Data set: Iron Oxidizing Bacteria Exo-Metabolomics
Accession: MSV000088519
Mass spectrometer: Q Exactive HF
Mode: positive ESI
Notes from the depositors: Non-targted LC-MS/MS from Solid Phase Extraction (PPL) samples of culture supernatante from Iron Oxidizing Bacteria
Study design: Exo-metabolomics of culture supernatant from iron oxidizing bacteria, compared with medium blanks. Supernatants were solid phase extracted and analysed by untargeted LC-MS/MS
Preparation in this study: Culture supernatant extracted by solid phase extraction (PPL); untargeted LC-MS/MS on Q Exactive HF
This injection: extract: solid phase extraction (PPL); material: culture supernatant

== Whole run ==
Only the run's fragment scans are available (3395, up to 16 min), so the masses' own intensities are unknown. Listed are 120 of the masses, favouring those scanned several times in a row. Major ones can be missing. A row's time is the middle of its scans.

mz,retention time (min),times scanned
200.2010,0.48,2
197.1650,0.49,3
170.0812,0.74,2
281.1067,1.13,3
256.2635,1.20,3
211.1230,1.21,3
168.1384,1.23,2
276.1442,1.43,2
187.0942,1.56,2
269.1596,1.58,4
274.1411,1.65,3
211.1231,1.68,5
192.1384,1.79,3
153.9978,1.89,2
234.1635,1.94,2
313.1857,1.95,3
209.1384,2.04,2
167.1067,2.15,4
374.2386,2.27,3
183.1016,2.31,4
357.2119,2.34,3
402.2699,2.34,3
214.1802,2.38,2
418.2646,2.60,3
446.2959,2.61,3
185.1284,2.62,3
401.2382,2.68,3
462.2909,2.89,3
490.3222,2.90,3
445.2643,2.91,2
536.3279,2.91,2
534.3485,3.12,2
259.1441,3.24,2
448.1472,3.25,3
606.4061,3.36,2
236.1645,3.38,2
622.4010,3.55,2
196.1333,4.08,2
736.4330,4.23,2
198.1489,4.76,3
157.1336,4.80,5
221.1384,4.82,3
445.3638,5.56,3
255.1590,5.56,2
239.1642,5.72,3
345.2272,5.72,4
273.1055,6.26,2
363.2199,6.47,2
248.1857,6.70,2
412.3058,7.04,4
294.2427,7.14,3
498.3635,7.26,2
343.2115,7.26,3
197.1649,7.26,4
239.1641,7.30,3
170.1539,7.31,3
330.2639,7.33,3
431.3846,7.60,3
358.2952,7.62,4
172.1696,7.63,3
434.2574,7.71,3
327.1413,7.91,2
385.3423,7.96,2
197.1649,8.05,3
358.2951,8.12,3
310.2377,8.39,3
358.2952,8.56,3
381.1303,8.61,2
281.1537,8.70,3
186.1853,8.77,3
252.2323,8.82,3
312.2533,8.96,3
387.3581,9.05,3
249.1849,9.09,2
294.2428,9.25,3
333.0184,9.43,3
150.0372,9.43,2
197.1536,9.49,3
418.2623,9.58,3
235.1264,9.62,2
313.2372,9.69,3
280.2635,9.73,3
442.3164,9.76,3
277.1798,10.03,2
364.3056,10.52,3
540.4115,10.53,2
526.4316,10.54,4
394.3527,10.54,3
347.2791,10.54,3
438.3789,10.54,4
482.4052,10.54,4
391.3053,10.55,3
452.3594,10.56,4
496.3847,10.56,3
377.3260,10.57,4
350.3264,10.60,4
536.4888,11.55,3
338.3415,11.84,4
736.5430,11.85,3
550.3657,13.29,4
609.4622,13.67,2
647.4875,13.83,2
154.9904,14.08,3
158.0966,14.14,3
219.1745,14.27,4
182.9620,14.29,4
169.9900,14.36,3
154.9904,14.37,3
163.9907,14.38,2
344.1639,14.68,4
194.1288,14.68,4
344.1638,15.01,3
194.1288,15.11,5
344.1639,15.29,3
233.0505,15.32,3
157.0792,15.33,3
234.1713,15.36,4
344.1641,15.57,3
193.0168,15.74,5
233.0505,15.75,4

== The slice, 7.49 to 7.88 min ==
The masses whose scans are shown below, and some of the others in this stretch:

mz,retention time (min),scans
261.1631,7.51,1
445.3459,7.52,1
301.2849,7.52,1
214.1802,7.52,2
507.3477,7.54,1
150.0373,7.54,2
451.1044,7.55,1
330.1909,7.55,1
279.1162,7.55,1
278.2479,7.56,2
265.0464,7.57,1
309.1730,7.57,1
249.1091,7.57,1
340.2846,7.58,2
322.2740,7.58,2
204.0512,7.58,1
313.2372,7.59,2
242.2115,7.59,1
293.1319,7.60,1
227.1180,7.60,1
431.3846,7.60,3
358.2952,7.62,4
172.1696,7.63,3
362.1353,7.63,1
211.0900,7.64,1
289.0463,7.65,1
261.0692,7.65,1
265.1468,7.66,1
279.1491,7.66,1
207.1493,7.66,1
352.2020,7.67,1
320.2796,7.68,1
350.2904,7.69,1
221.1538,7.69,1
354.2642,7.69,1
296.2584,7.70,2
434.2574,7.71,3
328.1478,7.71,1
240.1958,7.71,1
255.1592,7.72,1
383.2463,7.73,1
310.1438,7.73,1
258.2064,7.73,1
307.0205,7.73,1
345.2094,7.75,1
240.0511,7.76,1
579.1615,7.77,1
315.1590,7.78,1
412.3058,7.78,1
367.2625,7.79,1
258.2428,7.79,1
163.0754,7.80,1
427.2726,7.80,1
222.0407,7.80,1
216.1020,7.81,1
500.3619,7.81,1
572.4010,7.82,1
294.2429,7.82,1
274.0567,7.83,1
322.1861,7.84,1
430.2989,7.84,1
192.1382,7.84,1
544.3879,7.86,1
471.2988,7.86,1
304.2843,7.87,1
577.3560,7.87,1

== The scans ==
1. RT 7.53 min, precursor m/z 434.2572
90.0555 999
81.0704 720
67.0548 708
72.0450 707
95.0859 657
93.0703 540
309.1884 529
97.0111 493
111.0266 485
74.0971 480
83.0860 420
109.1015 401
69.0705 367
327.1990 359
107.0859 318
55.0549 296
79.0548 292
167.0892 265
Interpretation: C21H40NO6S+; most likely C21H39NO6S as [M+H]+. No structure assigned. Confidence 0.71.
Annotated peaks:
  327.1990: C18H31O3S+ (loss of C3H9NO3)
  309.1884: C18H29O2S+
  167.0892: C10H15S+
  111.0266: C6H7S+
  109.1015: C8H13+
  107.0859: C8H11+
  97.0111: C5H5S+
  95.0859: C7H11+
  93.0703: C7H9+
  90.0555: C3H8NO2+
  83.0860: C6H11+
  81.0704: C6H9+
  79.0548: C6H7+
  74.0971: C4H12N+
  72.0450: C3H6NO+
  69.0705: C5H9+
  67.0548: C5H7+
  55.0549: C4H7+

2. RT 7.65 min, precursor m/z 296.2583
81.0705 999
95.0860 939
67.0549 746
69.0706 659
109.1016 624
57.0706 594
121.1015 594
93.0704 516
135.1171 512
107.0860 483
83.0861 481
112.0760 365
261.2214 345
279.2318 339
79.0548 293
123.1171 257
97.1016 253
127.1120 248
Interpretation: The ion is C18H34NO2+. Confidence 0.98.
Annotated peaks:
  279.2318: C18H31O2+ (loss of NH3)
  261.2214: C18H29O+ (loss of H2O + NH3)
  135.1171: C10H15+ (loss of C8H19NO2)
  127.1120: C8H15O+ (loss of C10H19NO)
  123.1171: C9H15+ (loss of C9H19NO2)
  121.1015: C9H13+ (loss of C9H21NO2)
  112.0760: C6H10NO+ (loss of C12H24O)
  109.1016: C8H13+ (loss of C10H21NO2)
  107.0860: C8H11+ (loss of C10H23NO2)
  97.1016: C7H13+ (loss of C11H21NO2)
  95.0860: C7H11+
  93.0704: C7H9+
  83.0861: C6H11+
  81.0705: C6H9+
  79.0548: C6H7+
  69.0706: C5H9+
  67.0549: C5H7+
  57.0706: C4H9+

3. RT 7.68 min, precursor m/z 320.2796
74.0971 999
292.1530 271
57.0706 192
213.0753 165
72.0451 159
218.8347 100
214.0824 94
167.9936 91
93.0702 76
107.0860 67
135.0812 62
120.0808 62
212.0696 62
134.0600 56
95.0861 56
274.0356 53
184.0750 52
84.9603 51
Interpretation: Tentative composition C17H38NO4+. Confidence 0.83.
Annotated peaks:
  135.0812: C9H11O+
  107.0860: C8H11+
  95.0861: C7H11+
  93.0702: C7H9+
  57.0706: C4H9+

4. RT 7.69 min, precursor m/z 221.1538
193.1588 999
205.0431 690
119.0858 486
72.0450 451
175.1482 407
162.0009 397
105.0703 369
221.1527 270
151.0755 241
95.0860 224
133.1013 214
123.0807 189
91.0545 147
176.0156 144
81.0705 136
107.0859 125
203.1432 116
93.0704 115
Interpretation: The ion is C14H21O2+. Confidence 1.00.
Annotated peaks:
  221.1527: C14H21O2+ (precursor)
  203.1432: C14H19O+ (loss of H2O)
  193.1588: C13H21O+ (loss of CO)
  175.1482: C13H19+ (loss of CH2O2)
  151.0755: C9H11O2+ (loss of C5H10)
  133.1013: C10H13+ (loss of C4H8O2)
  123.0807: C8H11O+ (loss of C6H10O)
  119.0858: C9H11+ (loss of C5H10O2)
  107.0859: C8H11+ (loss of C6H10O2)
  105.0703: C8H9+ (loss of C6H12O2)
  95.0860: C7H11+ (loss of C7H10O2)
  93.0704: C7H9+ (loss of C7H12O2)
  91.0545: C7H7+ (loss of C7H14O2)
  81.0705: C6H9+ (loss of C8H12O2)

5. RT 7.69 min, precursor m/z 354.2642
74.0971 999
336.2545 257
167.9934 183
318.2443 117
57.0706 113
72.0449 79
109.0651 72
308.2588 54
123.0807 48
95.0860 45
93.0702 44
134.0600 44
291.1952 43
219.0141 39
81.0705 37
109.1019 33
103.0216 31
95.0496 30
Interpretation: The ion is C20H36NO4+. Confidence 1.00.
Annotated peaks:
  336.2545: C20H34NO3+ (loss of H2O)
  318.2443: C20H32NO2+ (loss of 2 H2O)
  308.2588: C19H34NO2+ (loss of CH2O2)
  134.0600: C8H8NO+
  123.0807: C8H11O+
  109.0651: C7H9O+
  95.0860: C7H11+
  93.0702: C7H9+
  74.0971: C4H12N+
  72.0449: C3H6NO+
  57.0706: C4H9+

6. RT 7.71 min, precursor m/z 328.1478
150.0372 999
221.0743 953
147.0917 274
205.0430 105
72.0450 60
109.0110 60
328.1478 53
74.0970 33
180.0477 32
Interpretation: C18H22N3OS+; most likely C18H21N3OS as [M+H]+. No structure assigned. Confidence 0.73.
Annotated peaks:
  328.1478: C18H22N3OS+ (precursor)
  221.0743: C11H13N2OS+ (loss of C7H9N)
  205.0430: C10H9N2OS+ (loss of C8H13N)
  150.0372: C8H8NS+ (loss of C10H14N2O)
  147.0917: C9H11N2+ (loss of C9H11NOS)
  109.0110: C6H5S+
  72.0450: C3H6NO+

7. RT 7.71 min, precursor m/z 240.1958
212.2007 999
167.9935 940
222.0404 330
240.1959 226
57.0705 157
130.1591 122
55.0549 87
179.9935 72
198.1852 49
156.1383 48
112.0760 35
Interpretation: Tentative composition C14H26NO2+. Confidence 0.63.
Annotated peaks:
  240.1959: C14H26NO2+ (precursor)
  212.2007: C13H26NO+ (loss of CO)
  198.1852: C12H24NO+ (loss of C2H2O)
  156.1383: C9H18NO+ (loss of C5H8O)
  130.1591: C8H20N+ (loss of C6H6O2)
  57.0705: C4H9+ (loss of C10H17NO2)
  55.0549: C4H7+ (loss of C10H19NO2)

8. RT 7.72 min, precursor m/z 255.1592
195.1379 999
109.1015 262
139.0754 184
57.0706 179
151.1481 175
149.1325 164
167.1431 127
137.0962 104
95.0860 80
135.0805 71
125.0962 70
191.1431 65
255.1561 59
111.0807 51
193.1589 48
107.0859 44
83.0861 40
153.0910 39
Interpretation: C14H23O4+; most likely C14H22O4 as [M+H]+. No structure assigned. Confidence 0.91.
Annotated peaks:
  195.1379: C12H19O2+ (loss of C2H4O2)
  193.1589: C13H21O+ (loss of CH2O3)
  191.1431: C13H19O+ (loss of CH2O2 + H2O)
  167.1431: C11H19O+ (loss of C3H4O3)
  151.1481: C11H19+ (loss of C3H4O4)
  149.1325: C11H17+ (loss of C3H6O4)
  139.0754: C8H11O2+ (loss of C6H12O2)
  137.0962: C9H13O+ (loss of C5H10O3)
  135.0805: C9H11O+ (loss of C5H12O3)
  125.0962: C8H13O+ (loss of C6H10O3)
  111.0807: C7H11O+ (loss of C7H12O3)
  109.1015: C8H13+ (loss of C6H10O4)
  107.0859: C8H11+ (loss of C6H12O4)
  95.0860: C7H11+ (loss of C7H12O4)
  83.0861: C6H11+ (loss of C8H12O4)
  57.0706: C4H9+ (loss of C10H14O4)

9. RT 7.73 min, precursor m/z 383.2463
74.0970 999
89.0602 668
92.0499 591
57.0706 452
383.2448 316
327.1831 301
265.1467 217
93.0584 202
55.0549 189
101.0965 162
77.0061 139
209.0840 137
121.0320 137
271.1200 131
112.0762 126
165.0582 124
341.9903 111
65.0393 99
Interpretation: Fragments with one fitting formula: 112.0762 C6H10NO+, 101.0965 C6H13O+, 92.0499 C6H6N+, 89.0602 C4H9O2+, 74.0970 C4H12N+. Commonly read as 89.0602 (polyethylene glycol unit), though other structures fit.

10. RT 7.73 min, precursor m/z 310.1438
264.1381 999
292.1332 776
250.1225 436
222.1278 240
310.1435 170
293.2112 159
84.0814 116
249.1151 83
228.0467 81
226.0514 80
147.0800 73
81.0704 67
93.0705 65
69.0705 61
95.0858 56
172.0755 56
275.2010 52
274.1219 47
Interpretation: C19H20NO3+; most likely C19H19NO3 as [M+H]+. No structure assigned. Confidence 0.91.
Annotated peaks:
  310.1435: C19H20NO3+ (precursor)
  292.1332: C19H18NO2+ (loss of H2O)
  264.1381: C18H18NO+ (loss of CH2O2)
  250.1225: C17H16NO+ (loss of C2H4O2)
  226.0514: C13H8NO3+ (loss of C6H12)
  222.1278: C16H16N+ (loss of C3H4O3)
  172.0755: C11H10NO+ (loss of C8H10O2)
  147.0800: C10H11O+ (loss of C9H9NO2)
  95.0858: C7H11+
  93.0705: C7H9+
  84.0814: C5H10N+
  81.0704: C6H9+
  69.0705: C5H9+

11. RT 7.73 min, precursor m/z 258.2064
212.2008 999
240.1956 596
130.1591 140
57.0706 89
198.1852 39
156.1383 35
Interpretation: C14H28NO3+; most likely C14H27NO3 as [M+H]+. No structure assigned. Confidence 1.00.
Annotated peaks:
  240.1956: C14H26NO2+ (loss of H2O)
  212.2008: C13H26NO+ (loss of CH2O2)
  130.1591: C8H20N+ (loss of C6H8O3)
  57.0706: C4H9+

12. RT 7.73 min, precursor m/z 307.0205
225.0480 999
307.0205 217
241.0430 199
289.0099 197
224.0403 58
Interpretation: C13H11N2O3S2+; most likely C13H10N2O3S2 as [M+H]+. No structure assigned. Confidence 0.99.
Annotated peaks:
  307.0205: C13H11N2O3S2+ (precursor)
  289.0099: C13H9N2O2S2+ (loss of H2O)
  241.0430: C13H9N2OS+ (loss of H2O2S)
  225.0480: C13H9N2S+ (loss of H2O3S)

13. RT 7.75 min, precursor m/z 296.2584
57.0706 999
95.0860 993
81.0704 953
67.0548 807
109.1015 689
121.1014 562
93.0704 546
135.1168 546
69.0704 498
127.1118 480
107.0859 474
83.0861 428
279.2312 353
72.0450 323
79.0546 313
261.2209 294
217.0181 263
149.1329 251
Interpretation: The ion is C18H34NO2+. Confidence 0.99.
Annotated peaks:
  149.1329: C11H17+ (loss of C7H17NO2)
  135.1168: C10H15+ (loss of C8H19NO2)
  127.1118: C8H15O+ (loss of C10H19NO)
  121.1014: C9H13+ (loss of C9H21NO2)
  109.1015: C8H13+ (loss of C10H21NO2)
  107.0859: C8H11+ (loss of C10H23NO2)
  95.0860: C7H11+
  93.0704: C7H9+
  83.0861: C6H11+
  81.0704: C6H9+
  79.0546: C6H7+
  72.0450: C3H6NO+
  69.0704: C5H9+
  67.0548: C5H7+
  57.0706: C4H9+

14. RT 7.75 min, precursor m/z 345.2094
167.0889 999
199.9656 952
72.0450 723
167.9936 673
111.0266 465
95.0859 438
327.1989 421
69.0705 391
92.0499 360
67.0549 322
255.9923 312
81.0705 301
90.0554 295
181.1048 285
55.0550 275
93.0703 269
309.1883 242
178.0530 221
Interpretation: Losses from the precursor: H2O to 327.1989, 2 H2O to 309.1883. Fragments with one fitting formula: 95.0859 C7H11+, 93.0703 C7H9+, 92.0499 C6H6N+, 90.0554 C3H8NO2+, 81.0705 C6H9+, 72.0450 C3H6NO+, 69.0705 C5H9+, 67.0549 C5H7+.

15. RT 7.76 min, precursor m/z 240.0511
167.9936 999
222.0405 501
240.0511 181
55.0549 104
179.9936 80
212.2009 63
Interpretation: C11H14NOS2+; most likely C11H13NOS2 as [M+H]+. No structure assigned. Confidence 0.98. Class: Benzothiazoles.
Annotated peaks:
  240.0511: C11H14NOS2+ (precursor)
  222.0405: C11H12NS2+ (loss of H2O)
  179.9936: C8H6NS2+ (loss of C3H8O)
  167.9936: C7H6NS2+ (loss of C4H8O)
  55.0549: C4H7+ (loss of C7H7NOS2)
Chance of each structure for C11H13NOS2 [M+H]+:
  3-(1,3-benzothiazol-2-ylsulfanyl)butan-2-ol, CC(O)C(C)Sc1nc2ccccc2s1 23%
  1-(1,3-benzothiazol-2-ylsulfanyl)butan-2-ol, CCC(O)CSc1nc2ccccc2s1 16%
  4-(1,3-benzothiazol-2-ylsulfanyl)butan-2-ol, CC(O)CCSc1nc2ccccc2s1 5%
  something else 56%

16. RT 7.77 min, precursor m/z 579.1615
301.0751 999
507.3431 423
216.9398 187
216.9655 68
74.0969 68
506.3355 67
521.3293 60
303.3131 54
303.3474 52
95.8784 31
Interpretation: Tentative composition C36H30NaO2P2+. This scan alone may not settle the call.

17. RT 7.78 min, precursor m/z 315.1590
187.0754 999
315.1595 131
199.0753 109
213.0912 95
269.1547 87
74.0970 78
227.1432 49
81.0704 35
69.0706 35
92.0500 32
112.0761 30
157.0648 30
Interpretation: The ion is C19H23O4+. Confidence 1.00. Class: Prenol lipids.
Annotated peaks:
  315.1595: C19H23O4+ (precursor)
  269.1547: C18H21O2+ (loss of CH2O2)
  227.1432: C16H19O+ (loss of C3H4O3)
  213.0912: C14H13O2+ (loss of C5H10O2)
  199.0753: C13H11O2+ (loss of C6H12O2)
  187.0754: C12H11O2+ (loss of C7H12O2)

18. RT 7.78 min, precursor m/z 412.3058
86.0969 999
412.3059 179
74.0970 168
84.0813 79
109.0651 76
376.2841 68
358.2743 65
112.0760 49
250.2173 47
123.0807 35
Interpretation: C23H42NO5+; most likely C23H41NO5 as [M+H]+. No structure assigned. Confidence 0.76.
Annotated peaks:
  412.3059: C23H42NO5+ (precursor)
  358.2743: C23H36NO2+ (loss of 3 H2O)
  250.2173: C16H28NO+ (loss of C7H14O4)
  112.0760: C6H10NO+
  109.0651: C7H9O+
  86.0969: C5H12N+
  84.0813: C5H10N+
  74.0970: C4H12N+

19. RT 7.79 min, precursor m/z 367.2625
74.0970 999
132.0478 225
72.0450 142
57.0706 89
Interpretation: Fragments with one fitting formula: 74.0970 C4H12N+, 72.0450 C3H6NO+.

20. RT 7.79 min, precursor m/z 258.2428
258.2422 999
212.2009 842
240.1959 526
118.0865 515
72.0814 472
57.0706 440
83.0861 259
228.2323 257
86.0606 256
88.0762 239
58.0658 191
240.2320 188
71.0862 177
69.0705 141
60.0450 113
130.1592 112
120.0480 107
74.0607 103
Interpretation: The ion is C15H32NO2+. Confidence 0.98.
Annotated peaks:
  258.2422: C15H32NO2+ (precursor)
  240.2320: C15H30NO+ (loss of H2O)
  228.2323: C14H30NO+ (loss of CH2O)
  212.2009: C13H26NO+ (loss of C2H6O)
  130.1592: C8H20N+ (loss of C7H12O2)
  118.0865: C5H12NO2+ (loss of C10H20)
  88.0762: C4H10NO+ (loss of C11H22O)
  86.0606: C4H8NO+ (loss of C11H24O)
  83.0861: C6H11+ (loss of C9H21NO2)
  74.0607: C3H8NO+ (loss of C12H24O)
  72.0814: C4H10N+ (loss of C11H22O2)
  71.0862: C5H11+ (loss of C10H21NO2)
  69.0705: C5H9+ (loss of C10H23NO2)
  60.0450: C2H6NO+ (loss of C13H26O)
  58.0658: C3H8N+
  57.0706: C4H9+

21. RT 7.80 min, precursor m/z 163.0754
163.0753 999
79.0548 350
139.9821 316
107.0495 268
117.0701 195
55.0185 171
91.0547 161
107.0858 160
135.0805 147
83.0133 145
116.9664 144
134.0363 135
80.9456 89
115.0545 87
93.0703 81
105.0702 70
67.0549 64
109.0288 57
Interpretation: The ion is C10H11O2+. Confidence 1.00.
Annotated peaks:
  163.0753: C10H11O2+ (precursor)
  135.0805: C9H11O+ (loss of CO)
  134.0363: C8H6O2+•
  117.0701: C9H9+ (loss of CH2O2)
  115.0545: C9H7+ (loss of CH4O2)
  109.0288: C6H5O2+ (loss of C4H6)
  107.0858: C8H11+ (loss of C2O2)
  107.0495: C7H7O+ (loss of C3H4O)
  105.0702: C8H9+ (loss of C2H2O2)
  93.0703: C7H9+ (loss of C3H2O2)
  91.0547: C7H7+ (loss of C3H4O2)
  83.0133: C4H3O2+ (loss of C6H8)
  79.0548: C6H7+ (loss of C4H4O2)
  67.0549: C5H7+ (loss of C5H4O2)
  55.0185: C3H3O+ (loss of C7H8O)

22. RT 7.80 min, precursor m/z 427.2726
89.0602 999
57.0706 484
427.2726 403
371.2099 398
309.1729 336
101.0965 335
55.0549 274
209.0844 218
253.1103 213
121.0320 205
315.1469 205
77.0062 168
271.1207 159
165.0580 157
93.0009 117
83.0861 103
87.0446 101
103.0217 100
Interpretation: C20H43O7S+; most likely C20H42O7S as [M+H]+. No structure assigned. Confidence 0.80. Class: Organooxygen compounds.
Annotated peaks:
  427.2726: C20H43O7S+ (precursor)
  371.2099: C16H35O7S+ (loss of C4H8)
  253.1103: C10H21O5S+ (loss of C10H22O2)
  209.0844: C8H17O4S+
  165.0580: C6H13O3S+
  121.0320: C4H9O2S+
  103.0217: C4H7OS+
  101.0965: C6H13O+
  93.0009: C2H5O2S+
  89.0602: C4H9O2+
  87.0446: C4H7O2+
  83.0861: C6H11+
  77.0062: C2H5OS+
  57.0706: C4H9+
  55.0549: C4H7+
Chance of each structure for C20H42O7S [M+H]+:
  CCCCOCCOCCOCCS(=O)CCOCCOCCOCCCC (in silico) 11%
  something else 89%

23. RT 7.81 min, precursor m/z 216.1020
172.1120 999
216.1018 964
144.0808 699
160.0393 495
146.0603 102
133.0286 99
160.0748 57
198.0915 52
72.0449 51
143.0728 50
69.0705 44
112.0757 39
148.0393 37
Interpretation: The ion is C13H14NO2+. Confidence 1.00.
Annotated peaks:
  216.1018: C13H14NO2+ (precursor)
  198.0915: C13H12NO+ (loss of H2O)
  172.1120: C12H14N+ (loss of CO2)
  160.0393: C9H6NO2+ (loss of C4H8)
  146.0603: C9H8NO+ (loss of C4H6O)
  144.0808: C10H10N+ (loss of C3H4O2)
  133.0286: C8H5O2+ (loss of C5H9N)
  72.0449: C3H6NO+ (loss of C10H8O)
  69.0705: C5H9+ (loss of C8H5NO2)

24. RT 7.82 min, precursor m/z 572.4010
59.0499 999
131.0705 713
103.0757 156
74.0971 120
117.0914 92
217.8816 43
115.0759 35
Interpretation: C27H58NO11+; most likely C27H54O11 as [M+NH4]+. No structure assigned. Confidence 0.97.
Annotated peaks:
  131.0705: C6H11O3+
  117.0914: C6H13O2+
  103.0757: C5H11O2+
  59.0499: C3H7O+
Chance of each structure for C27H54O11 [M+NH4]+:
  CC(O)COC(C)COC(C)COC(C)COC(C)COC(C)COC(C)COC(C)COC(C)C(=O)O (in silico) 10%
  CC(O)COC(C)COC(C)COC(C)C(=O)OC(C)COC(C)COC(C)COC(C)COC(C)CO 8%
  CC(O)COC(C)COC(C)COC(C)COC(C)COC(C)COC(C)COC(C)COCCC(=O)O 7%
  something else 75%

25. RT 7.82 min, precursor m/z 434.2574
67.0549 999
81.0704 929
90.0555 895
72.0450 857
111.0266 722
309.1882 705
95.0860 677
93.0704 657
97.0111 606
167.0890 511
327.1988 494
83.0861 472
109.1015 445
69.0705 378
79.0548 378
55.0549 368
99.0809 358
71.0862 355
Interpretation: Tentative composition C21H40NO6S+. Confidence 0.55.
Annotated peaks:
  327.1988: C18H31O3S+ (loss of C3H9NO3)
  309.1882: C18H29O2S+
  167.0890: C10H15S+
  111.0266: C6H7S+
  109.1015: C8H13+
  99.0809: C6H11O+
  97.0111: C5H5S+
  95.0860: C7H11+
  93.0704: C7H9+
  90.0555: C3H8NO2+
  83.0861: C6H11+
  81.0704: C6H9+
  79.0548: C6H7+
  72.0450: C3H6NO+
  71.0862: C5H11+
  69.0705: C5H9+
  67.0549: C5H7+
  55.0549: C4H7+

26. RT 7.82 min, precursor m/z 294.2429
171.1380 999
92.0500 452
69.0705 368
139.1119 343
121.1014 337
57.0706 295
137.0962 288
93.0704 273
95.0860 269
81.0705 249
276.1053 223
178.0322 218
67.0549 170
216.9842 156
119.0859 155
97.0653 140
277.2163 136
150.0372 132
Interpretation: The ion is C18H32NO2+. Confidence 1.00.
Annotated peaks:
  277.2163: C18H29O2+ (loss of NH3)
  171.1380: C10H19O2+ (loss of C8H13N)
  139.1119: C9H15O+ (loss of C9H17NO)
  137.0962: C9H13O+ (loss of C9H19NO)
  121.1014: C9H13+ (loss of C9H19NO2)
  119.0859: C9H11+ (loss of C9H21NO2)
  97.0653: C6H9O+ (loss of C12H23NO)
  95.0860: C7H11+ (loss of C11H21NO2)
  93.0704: C7H9+
  92.0500: C6H6N+
  81.0705: C6H9+
  69.0705: C5H9+
  67.0549: C5H7+
  57.0706: C4H9+

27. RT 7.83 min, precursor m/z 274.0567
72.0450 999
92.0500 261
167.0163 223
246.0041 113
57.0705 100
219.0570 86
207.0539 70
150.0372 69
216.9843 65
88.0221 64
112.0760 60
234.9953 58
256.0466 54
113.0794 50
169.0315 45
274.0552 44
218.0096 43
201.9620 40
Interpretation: Formula candidates: C11H16NO3S2+, score 0.78. If right, neutral C11H15NO3S2, [M+H]+. If C11H16NO3S2+: assigned product ions: 256.0466 C11H14NO2S2+, 169.0315 C8H9O2S+, 167.0163 C8H7O2S+, 150.0372 C8H8NS+, 112.0760 C6H10NO+, 92.0500 C6H6N+, 88.0221 C3H6NS+, 72.0450 C3H6NO+, 57.0705 C4H9+.

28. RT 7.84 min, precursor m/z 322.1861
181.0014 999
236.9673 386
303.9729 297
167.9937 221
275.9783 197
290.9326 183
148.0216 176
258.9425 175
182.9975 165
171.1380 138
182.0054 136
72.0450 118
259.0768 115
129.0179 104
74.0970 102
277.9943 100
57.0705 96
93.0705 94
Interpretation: Tentative composition C14H28NO7+. Another ion of the same compound would help confirm this. Some main peaks are unassigned, so the spectrum may be mixed.

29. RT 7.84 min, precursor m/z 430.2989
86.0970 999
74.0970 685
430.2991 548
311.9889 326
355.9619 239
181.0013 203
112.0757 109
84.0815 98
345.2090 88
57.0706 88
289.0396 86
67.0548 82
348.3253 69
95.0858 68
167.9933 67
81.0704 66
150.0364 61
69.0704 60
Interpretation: Fragments with one fitting formula: 112.0757 C6H10NO+, 95.0858 C7H11+, 86.0970 C5H12N+, 81.0704 C6H9+, 74.0970 C4H12N+, 69.0704 C5H9+, 67.0548 C5H7+. Commonly read as 86.0970 (leucine or isoleucine immonium), though other structures fit.

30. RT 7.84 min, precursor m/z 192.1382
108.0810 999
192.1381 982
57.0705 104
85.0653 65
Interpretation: C12H18NO+; most likely C12H17NO as [M+H]+. No structure assigned. Confidence 0.97. Class: Benzene and substituted derivatives.
Annotated peaks:
  192.1381: C12H18NO+ (precursor)
  108.0810: C7H10N+ (loss of C5H8O)
  85.0653: C5H9O+ (loss of C7H9N)
  57.0705: C4H9+ (loss of C8H9NO)
Chance of each structure for C12H17NO [M+H]+:
  N-(4-methylphenyl)pentanamide, CCCCC(=O)Nc1ccc(C)cc1 22%
  3-methyl-N-(4-methylphenyl)butanamide, Cc1ccc(NC(=O)CC(C)C)cc1 15%
  something else 63%

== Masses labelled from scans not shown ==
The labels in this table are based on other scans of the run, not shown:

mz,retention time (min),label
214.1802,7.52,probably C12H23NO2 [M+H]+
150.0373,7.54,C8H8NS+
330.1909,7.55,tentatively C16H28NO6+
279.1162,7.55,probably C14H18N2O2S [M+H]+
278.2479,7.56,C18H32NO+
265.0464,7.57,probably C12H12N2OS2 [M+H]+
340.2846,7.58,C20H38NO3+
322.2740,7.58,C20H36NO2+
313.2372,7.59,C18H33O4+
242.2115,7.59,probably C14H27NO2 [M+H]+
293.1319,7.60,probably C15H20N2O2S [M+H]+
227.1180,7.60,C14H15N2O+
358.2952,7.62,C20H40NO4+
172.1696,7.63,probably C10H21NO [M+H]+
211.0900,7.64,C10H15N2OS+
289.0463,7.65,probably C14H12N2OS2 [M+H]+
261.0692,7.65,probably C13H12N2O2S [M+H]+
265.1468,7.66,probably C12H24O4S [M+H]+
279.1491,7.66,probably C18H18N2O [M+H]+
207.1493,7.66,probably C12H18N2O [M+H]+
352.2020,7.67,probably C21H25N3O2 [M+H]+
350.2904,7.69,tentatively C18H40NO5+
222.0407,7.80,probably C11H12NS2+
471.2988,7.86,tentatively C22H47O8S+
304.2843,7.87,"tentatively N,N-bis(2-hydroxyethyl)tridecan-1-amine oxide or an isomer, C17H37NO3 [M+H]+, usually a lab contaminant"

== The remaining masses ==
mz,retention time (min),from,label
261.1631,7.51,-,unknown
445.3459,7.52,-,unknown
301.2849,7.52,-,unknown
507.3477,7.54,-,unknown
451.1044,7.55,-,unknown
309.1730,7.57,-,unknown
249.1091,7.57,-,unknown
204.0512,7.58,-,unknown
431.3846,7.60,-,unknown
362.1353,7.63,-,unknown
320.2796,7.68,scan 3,tentatively C17H38NO4+
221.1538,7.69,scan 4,C14H21O2+
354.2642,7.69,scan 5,C20H36NO4+
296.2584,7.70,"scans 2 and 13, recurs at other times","C18H34NO2+ (perhaps background, or a peak's tail)"
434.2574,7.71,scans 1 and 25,probably C21H39NO6S [M+H]+
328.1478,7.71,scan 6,probably C18H21N3OS [M+H]+
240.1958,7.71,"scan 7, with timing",probably [M+H-H2O]+ of the molecule that gives 258.2064 (C14H27NO3)
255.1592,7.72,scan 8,probably C14H22O4 [M+H]+
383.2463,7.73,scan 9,unknown
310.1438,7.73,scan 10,probably C19H19NO3 [M+H]+
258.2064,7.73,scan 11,probably C14H27NO3 [M+H]+
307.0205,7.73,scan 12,probably C13H10N2O3S2 [M+H]+
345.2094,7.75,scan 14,unknown
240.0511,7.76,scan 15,probably C11H13NOS2 [M+H]+
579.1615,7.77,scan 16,tentatively C36H30NaO2P2+
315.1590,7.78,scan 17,C19H23O4+
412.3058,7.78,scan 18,probably C23H41NO5 [M+H]+
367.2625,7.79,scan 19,unknown
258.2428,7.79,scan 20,C15H32NO2+
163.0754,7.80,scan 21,C10H11O2+
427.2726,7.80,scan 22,probably C20H42O7S [M+H]+
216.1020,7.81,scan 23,C13H14NO2+
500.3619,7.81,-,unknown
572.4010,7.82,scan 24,probably C27H54O11 [M+NH4]+
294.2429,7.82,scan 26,C18H32NO2+
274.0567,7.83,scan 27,unknown
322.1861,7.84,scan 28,tentatively C14H28NO7+ (the spectrum may be mixed)
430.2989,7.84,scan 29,unknown
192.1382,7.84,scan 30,probably C12H17NO [M+H]+
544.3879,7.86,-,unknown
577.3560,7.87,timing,probably [M+Na]+ of the molecule that gives 572.4010 (C27H54O11)

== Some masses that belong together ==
- At 7.73 min, 2 masses probably come from one molecule, C14H27NO3: 258.2064 [M+H]+ and 240.1958 [M+H-H2O]+.
- At 7.82 min, 2 masses probably come from one molecule, C27H54O11: 572.4010 [M+NH4]+ and 577.3560 [M+Na]+.